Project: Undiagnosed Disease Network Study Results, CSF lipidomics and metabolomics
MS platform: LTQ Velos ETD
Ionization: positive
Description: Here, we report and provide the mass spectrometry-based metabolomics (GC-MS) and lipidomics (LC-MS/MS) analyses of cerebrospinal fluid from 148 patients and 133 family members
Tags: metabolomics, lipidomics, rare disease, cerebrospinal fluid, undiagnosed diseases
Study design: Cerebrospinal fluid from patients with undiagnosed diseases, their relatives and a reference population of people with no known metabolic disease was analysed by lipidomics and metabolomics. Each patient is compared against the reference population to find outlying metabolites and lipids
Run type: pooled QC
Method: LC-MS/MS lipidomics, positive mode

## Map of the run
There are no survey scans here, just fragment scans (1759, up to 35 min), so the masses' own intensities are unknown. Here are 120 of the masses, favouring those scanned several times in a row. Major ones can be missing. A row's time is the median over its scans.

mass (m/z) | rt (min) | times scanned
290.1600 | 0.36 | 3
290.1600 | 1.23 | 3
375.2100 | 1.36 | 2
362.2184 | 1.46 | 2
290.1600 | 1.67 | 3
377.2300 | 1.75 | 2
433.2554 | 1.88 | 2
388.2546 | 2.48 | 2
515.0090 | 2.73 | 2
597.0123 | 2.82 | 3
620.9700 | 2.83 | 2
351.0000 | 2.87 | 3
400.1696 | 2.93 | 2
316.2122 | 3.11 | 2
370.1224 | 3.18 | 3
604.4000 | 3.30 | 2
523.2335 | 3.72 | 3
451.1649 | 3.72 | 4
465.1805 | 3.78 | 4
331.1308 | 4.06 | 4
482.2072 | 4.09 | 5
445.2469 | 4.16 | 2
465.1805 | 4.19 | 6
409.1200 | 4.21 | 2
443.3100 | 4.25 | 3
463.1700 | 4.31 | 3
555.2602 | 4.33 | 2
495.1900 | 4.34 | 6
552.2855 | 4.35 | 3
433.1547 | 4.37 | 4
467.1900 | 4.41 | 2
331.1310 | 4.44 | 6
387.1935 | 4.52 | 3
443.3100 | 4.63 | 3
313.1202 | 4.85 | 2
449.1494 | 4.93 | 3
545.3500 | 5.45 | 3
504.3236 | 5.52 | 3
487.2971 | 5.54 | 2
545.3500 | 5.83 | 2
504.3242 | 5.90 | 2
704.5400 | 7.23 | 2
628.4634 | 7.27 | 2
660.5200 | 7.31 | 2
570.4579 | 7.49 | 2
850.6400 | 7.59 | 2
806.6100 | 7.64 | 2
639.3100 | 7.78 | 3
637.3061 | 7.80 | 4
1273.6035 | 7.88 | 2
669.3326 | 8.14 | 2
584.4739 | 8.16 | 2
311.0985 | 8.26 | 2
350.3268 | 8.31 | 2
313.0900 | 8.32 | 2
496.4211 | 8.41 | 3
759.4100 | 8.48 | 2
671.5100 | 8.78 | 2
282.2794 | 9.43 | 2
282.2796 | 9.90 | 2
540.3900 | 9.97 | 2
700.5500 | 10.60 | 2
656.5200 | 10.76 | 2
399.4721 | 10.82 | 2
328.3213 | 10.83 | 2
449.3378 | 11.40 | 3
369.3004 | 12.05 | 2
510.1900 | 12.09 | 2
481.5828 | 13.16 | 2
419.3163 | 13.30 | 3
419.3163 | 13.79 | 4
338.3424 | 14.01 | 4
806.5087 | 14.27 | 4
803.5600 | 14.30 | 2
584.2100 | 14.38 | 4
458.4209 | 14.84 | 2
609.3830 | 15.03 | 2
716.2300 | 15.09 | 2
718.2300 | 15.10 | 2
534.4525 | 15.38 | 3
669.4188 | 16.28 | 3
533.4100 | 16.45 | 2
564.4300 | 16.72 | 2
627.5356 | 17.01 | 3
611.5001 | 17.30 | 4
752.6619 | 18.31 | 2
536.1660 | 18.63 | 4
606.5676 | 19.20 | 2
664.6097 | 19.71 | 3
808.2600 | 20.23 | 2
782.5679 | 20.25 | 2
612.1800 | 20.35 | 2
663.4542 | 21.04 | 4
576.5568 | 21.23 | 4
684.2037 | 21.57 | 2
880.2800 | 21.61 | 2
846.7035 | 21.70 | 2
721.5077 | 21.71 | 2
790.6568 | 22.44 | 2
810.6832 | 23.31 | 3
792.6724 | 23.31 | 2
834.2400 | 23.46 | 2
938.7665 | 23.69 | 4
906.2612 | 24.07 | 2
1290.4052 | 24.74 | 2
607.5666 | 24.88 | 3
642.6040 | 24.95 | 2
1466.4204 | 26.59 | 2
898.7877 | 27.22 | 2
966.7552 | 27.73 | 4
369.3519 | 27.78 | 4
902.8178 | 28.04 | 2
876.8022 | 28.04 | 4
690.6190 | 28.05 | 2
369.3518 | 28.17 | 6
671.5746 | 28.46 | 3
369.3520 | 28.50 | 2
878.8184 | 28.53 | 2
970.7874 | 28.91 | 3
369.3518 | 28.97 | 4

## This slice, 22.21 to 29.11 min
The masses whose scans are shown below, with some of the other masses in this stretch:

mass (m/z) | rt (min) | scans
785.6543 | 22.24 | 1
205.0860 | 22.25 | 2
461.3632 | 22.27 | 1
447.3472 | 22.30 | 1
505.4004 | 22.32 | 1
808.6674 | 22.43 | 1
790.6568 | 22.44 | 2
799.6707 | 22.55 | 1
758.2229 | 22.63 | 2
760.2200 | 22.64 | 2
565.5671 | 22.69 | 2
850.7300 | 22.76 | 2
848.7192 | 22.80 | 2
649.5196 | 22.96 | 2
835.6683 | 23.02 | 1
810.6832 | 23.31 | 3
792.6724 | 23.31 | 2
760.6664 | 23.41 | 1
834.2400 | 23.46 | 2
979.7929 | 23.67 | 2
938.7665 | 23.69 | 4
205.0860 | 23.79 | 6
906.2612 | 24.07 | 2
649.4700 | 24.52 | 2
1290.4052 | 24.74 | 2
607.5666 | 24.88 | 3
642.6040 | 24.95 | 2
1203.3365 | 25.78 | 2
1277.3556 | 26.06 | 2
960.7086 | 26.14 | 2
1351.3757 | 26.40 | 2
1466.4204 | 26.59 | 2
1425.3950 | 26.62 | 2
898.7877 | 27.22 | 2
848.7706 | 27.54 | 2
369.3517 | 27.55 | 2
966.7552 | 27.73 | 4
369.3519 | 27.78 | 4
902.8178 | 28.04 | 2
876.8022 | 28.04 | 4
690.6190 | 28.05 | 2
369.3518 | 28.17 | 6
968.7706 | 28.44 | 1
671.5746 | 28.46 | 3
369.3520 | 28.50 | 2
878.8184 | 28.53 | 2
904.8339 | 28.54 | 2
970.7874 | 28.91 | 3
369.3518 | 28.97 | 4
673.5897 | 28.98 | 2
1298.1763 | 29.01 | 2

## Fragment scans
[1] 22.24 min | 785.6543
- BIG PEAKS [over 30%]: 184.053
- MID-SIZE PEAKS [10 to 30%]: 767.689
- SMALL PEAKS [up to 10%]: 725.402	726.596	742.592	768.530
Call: Probably SM 40:2;O2, C45H89N2O6P, as [M+H]+. This scan alone may not settle the call. (p = 0.77)

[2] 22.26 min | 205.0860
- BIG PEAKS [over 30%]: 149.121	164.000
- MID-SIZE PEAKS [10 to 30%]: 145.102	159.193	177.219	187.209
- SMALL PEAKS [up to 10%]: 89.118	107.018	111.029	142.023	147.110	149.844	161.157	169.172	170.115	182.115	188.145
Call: Tentative composition C12H13O3+. This scan alone may not settle the call. Much of the strong signal is not assigned to this ion.

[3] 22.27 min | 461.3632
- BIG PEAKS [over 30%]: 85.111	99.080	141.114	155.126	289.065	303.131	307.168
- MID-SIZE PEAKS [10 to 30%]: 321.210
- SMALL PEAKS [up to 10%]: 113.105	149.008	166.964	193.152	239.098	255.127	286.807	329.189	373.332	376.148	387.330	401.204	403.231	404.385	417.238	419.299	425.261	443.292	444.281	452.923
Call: Composition C29H49O4+; not identified further. This scan alone may not settle the call. Much of the strong signal is not assigned to this ion.

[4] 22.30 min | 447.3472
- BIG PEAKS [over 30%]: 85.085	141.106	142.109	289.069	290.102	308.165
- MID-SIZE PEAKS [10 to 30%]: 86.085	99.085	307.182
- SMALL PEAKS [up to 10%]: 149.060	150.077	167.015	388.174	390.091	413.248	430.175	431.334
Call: Tentative composition C28H47O4+. This scan alone may not settle the call. Much of the strong signal is not assigned to this ion.

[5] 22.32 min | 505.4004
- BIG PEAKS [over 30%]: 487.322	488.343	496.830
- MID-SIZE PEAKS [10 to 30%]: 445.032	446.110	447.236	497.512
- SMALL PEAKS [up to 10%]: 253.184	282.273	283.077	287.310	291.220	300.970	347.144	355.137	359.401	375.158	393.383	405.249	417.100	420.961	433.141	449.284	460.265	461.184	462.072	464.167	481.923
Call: Tentative composition C30H53N2O4+. This scan alone may not settle the call.

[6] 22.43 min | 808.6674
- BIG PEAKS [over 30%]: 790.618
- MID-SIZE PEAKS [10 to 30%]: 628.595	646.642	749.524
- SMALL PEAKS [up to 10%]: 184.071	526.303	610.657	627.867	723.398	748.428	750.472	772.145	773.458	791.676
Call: Composition C48H90NO8+; not identified further. This scan alone may not settle the call. Much of the strong signal is not assigned to this ion.

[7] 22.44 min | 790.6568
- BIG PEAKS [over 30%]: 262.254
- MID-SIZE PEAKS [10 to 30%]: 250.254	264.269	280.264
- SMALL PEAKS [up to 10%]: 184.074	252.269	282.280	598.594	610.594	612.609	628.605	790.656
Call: A weak lead: HexCer 42:3;O2, C48H89NO8, [M+H-H2O]+. (p = 0.57).
Annotated peaks: 790.656 = C48H88NO7+ (precursor) | 628.605 = C42H78NO2+ (C6H10O5 lost) | 612.609 = C42H78NO+ (C6H10O6 lost) | 610.594 = C42H76NO+ (C6H12O6 lost) | 280.264 = C18H34NO+ | 264.269 = C18H34N+ | 262.254 = C18H32N+ | 250.254 = C17H32N+

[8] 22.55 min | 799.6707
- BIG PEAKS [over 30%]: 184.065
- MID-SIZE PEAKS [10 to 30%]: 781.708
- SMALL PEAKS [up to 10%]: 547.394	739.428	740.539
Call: Probably SM 41:2;O2, C46H91N2O6P, as [M+H]+. This scan alone may not settle the call. (p = 0.72)

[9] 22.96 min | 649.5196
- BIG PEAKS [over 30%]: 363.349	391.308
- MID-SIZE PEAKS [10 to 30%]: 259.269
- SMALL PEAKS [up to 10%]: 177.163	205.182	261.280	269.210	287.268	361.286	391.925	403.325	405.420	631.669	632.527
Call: Tentative composition C41H70NaO4+. Another ion of the same compound would help confirm this.

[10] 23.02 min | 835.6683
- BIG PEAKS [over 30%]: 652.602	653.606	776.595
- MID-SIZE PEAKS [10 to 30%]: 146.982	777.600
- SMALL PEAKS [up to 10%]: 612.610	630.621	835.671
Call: C47H93N2NaO6P+; most likely C47H93N2O6P as [M+Na]+. No structure assigned. (p = 0.95). Likely class: Sphingolipids.
Annotated peaks: 835.671 = C47H93N2NaO6P+ (precursor) | 776.595 = C44H84NNaO6P+ (C3H9N lost) | 146.982 = C2H5NaO4P+

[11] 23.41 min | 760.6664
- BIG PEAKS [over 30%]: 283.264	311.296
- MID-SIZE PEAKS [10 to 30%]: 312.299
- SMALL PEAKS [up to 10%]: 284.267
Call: [M+NH4]+ of C44H86O8; probably CCCCCCCCCCCCCCCCCC(=O)OCCOCCOCCOCCOCCOC(=O)CCCCCCCCCCCCCCC or a near isomer. (p = 0.78). Likely class: Glycerolipids.
Annotated peaks: 311.296 = C20H39O2+ | 283.264 = C18H35O2+

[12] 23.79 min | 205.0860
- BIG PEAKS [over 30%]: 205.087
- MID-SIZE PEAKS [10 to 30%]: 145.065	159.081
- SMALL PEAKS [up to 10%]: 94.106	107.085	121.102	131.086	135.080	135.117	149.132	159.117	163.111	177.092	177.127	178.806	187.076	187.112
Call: Composition C12H13O3+; not identified further. (p = 0.99).
Possible structures for C12H12O3 [M+H]+ (probability): CC12CC(=O)OC(Cc3ccccc31)O2: 7% | 7-hydroxy-4,7-dimethylcyclohepta[b]pyran-2-one, Cc1cc(=O)oc2c1C=CC(C)(O)C=C2: 3% | not listed: 90%
Annotated peaks: 205.087 = C12H13O3+ (precursor) | 187.076 = C12H11O2+ (H2O lost) | 177.092 = C11H13O2+ (CO lost) | 159.081 = C11H11O+ (CH2O2 lost) | 145.065 = C10H9O+ (C2H4O2 lost) | 135.080 = C9H11O+ (C3H2O2 lost) | 131.086 = C10H11+ (C2H2O3 lost) | 121.102 = C9H13+ (C3O3 lost) | 107.085 = C8H11+ (C4H2O3 lost)

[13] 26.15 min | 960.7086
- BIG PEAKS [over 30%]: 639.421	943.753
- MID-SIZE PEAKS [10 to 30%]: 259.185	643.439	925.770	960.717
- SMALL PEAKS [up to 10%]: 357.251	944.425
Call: Tentative composition C63H94NO6+. This scan alone may not settle the call. Much of the strong signal is not assigned to this ion.

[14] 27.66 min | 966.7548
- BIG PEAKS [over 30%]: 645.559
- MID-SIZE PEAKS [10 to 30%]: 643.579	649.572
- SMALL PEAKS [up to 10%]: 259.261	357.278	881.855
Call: Tentative composition C63H100NO6+.

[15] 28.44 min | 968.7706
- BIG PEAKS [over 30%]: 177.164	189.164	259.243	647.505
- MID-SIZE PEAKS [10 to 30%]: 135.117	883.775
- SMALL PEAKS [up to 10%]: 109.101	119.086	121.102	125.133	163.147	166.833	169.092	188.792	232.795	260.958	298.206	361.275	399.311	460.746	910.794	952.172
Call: Lipid: TG 60:12 (C63H98O6, [M+NH4]+). Only the total of carbons and double bonds is known.
Annotated peaks: 647.505 = C43H67O4+ | 259.243 = C19H31+ | 189.164 = C14H21+ | 177.164 = C13H21+ | 163.147 = C12H19+ | 135.117 = C10H15+ | 121.102 = C9H13+

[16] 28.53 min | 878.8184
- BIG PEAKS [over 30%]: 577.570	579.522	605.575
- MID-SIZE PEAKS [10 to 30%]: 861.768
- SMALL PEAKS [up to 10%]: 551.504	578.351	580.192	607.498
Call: Composition C55H108NO6+; not identified further. (p = 0.93) Likely class: Glycerolipids. This scan alone may not settle the call.

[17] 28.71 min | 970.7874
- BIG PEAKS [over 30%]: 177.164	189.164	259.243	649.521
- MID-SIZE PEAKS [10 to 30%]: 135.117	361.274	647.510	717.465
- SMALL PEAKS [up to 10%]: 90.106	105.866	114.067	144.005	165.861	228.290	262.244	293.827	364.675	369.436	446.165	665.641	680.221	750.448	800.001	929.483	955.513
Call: C63H104NO6+; most likely C63H100O6 as [M+NH4]+. No structure assigned. (p = 0.88).
Annotated peaks: 649.521 = C43H69O4+ | 361.274 = C23H37O3+ | 259.243 = C19H31+ | 189.164 = C14H21+ | 177.164 = C13H21+ | 135.117 = C10H15+

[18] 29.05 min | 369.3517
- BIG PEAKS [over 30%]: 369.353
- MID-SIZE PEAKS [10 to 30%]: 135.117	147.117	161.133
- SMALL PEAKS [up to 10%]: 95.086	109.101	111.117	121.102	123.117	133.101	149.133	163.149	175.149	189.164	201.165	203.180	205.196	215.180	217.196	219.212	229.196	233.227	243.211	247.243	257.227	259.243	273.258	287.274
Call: Composition C27H45+; not identified further. (p = 1.00). Likely class: Steroids and steroid derivatives.
Annotated peaks: 369.353 = C27H45+ (precursor) | 287.274 = C21H35+ (C6H10 lost) | 273.258 = C20H33+ (C7H12 lost) | 259.243 = C19H31+ (C8H14 lost) | 257.227 = C19H29+ (C8H16 lost) | 247.243 = C18H31+ (C9H14 lost) | 243.211 = C18H27+ (C9H18 lost) | 233.227 = C17H29+ (C10H16 lost) | 229.196 = C17H25+ (C10H20 lost) | 219.212 = C16H27+ (C11H18 lost) | 217.196 = C16H25+ (C11H20 lost) | 215.180 = C16H23+ (C11H22 lost) | 205.196 = C15H25+ (C12H20 lost) | 203.180 = C15H23+ (C12H22 lost) | 201.165 = C15H21+ (C12H24 lost) | 189.164 = C14H21+ (C13H24 lost) | 175.149 = C13H19+ (C14H26 lost) | 163.149 = C12H19+ | 161.133 = C12H17+ | 149.133 = C11H17+ | 147.117 = C11H15+ | 135.117 = C10H15+ | 133.101 = C10H13+ | 123.117 = C9H15+ | 121.102 = C9H13+ | 111.117 = C8H15+ | 109.101 = C8H13+ | 95.086 = C7H11+

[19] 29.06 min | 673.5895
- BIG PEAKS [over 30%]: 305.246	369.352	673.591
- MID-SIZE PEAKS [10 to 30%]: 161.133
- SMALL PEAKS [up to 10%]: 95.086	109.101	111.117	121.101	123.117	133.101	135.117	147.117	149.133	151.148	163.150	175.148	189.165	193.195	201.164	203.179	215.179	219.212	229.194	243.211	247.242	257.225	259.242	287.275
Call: C45H78NaO2+; most likely C45H78O2 as [M+Na]+. No structure assigned. (p = 0.97). Likely class: Steroids and steroid derivatives.
Annotated peaks: 673.591 = C45H78NaO2+ (precursor) | 369.352 = C27H45+ | 305.246 = C18H34NaO2+ | 175.148 = C13H19+ | 161.133 = C12H17+ | 149.133 = C11H17+ | 147.117 = C11H15+ | 135.117 = C10H15+ | 95.086 = C7H11+

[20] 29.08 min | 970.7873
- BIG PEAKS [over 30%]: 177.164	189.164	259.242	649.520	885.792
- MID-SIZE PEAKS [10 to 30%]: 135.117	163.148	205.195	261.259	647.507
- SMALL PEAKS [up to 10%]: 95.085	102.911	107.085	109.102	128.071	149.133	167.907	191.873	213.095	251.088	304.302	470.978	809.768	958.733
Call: Composition C63H104NO6+; not identified further. (p = 0.92).
Annotated peaks: 885.792 = C60H103NO3+• | 649.520 = C43H69O4+ | 647.507 = C43H67O4+ | 261.259 = C19H33+ | 259.242 = C19H31+ | 205.195 = C15H25+ | 189.164 = C14H21+ | 177.164 = C13H21+ | 163.148 = C12H19+ | 149.133 = C11H17+ | 135.117 = C10H15+ | 109.102 = C8H13+ | 107.085 = C8H11+ | 95.085 = C7H11+

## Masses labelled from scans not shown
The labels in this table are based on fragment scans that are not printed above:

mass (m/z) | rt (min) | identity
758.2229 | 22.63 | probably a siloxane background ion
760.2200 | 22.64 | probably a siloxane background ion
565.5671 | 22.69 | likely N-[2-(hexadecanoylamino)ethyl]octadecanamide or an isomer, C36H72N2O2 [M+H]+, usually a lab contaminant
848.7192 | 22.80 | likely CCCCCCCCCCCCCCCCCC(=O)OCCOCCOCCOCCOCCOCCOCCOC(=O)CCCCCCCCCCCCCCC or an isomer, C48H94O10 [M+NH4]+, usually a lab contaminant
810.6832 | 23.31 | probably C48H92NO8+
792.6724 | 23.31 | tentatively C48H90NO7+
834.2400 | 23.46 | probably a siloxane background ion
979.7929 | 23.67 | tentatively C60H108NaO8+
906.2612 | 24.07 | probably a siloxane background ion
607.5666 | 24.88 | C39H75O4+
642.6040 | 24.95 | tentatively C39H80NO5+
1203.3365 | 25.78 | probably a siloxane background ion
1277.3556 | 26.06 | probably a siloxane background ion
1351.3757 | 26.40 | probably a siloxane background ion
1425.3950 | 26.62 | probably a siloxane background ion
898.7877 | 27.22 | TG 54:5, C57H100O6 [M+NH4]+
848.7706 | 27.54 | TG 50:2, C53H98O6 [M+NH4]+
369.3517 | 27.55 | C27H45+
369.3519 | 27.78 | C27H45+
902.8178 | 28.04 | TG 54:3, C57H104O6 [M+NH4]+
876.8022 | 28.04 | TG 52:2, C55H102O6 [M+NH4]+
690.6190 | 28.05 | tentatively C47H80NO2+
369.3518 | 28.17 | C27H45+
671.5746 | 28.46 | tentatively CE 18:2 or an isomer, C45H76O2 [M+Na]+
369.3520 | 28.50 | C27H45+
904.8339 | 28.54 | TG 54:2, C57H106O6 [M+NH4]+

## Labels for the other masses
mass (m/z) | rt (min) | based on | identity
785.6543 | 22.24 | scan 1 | likely SM 40:2;O2, C45H89N2O6P [M+H]+
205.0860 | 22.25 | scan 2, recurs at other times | tentatively C12H13O3+ (the spectrum may be mixed) (perhaps background, or a peak's tail)
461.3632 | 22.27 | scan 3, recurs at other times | probably C29H49O4+ (the spectrum may be mixed) (perhaps background, or a peak's tail)
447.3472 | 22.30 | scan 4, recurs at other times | tentatively C28H47O4+ (the spectrum may be mixed) (perhaps background, or a peak's tail)
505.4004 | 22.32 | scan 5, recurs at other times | tentatively C30H53N2O4+ (perhaps background, or a peak's tail)
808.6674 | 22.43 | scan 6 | probably C48H90NO8+ (the spectrum may be mixed)
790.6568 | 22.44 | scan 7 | tentatively HexCer 42:3;O2, C48H89NO8 [M+H-H2O]+
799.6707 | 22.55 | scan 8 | likely SM 41:2;O2, C46H91N2O6P [M+H]+
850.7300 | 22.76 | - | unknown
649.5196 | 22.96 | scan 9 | tentatively C41H70NaO4+
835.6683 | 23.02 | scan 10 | probably C47H93N2O6P [M+Na]+
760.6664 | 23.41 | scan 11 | likely CCCCCCCCCCCCCCCCCC(=O)OCCOCCOCCOCCOCCOC(=O)CCCCCCCCCCCCCCC or an isomer, C44H86O8 [M+NH4]+, usually a lab contaminant
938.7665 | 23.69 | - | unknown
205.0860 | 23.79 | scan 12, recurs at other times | C12H13O3+ (perhaps background, or a peak's tail)
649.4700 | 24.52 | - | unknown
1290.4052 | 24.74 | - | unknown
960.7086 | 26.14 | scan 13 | tentatively C63H94NO6+ (the spectrum may be mixed)
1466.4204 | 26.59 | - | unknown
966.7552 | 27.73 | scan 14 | tentatively C63H100NO6+
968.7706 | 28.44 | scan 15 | TG 60:12, C63H98O6 [M+NH4]+
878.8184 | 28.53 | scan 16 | probably C55H108NO6+
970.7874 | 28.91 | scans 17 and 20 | probably C63H100O6 [M+NH4]+
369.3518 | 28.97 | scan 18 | C27H45+
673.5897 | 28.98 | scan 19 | probably C45H78O2 [M+Na]+
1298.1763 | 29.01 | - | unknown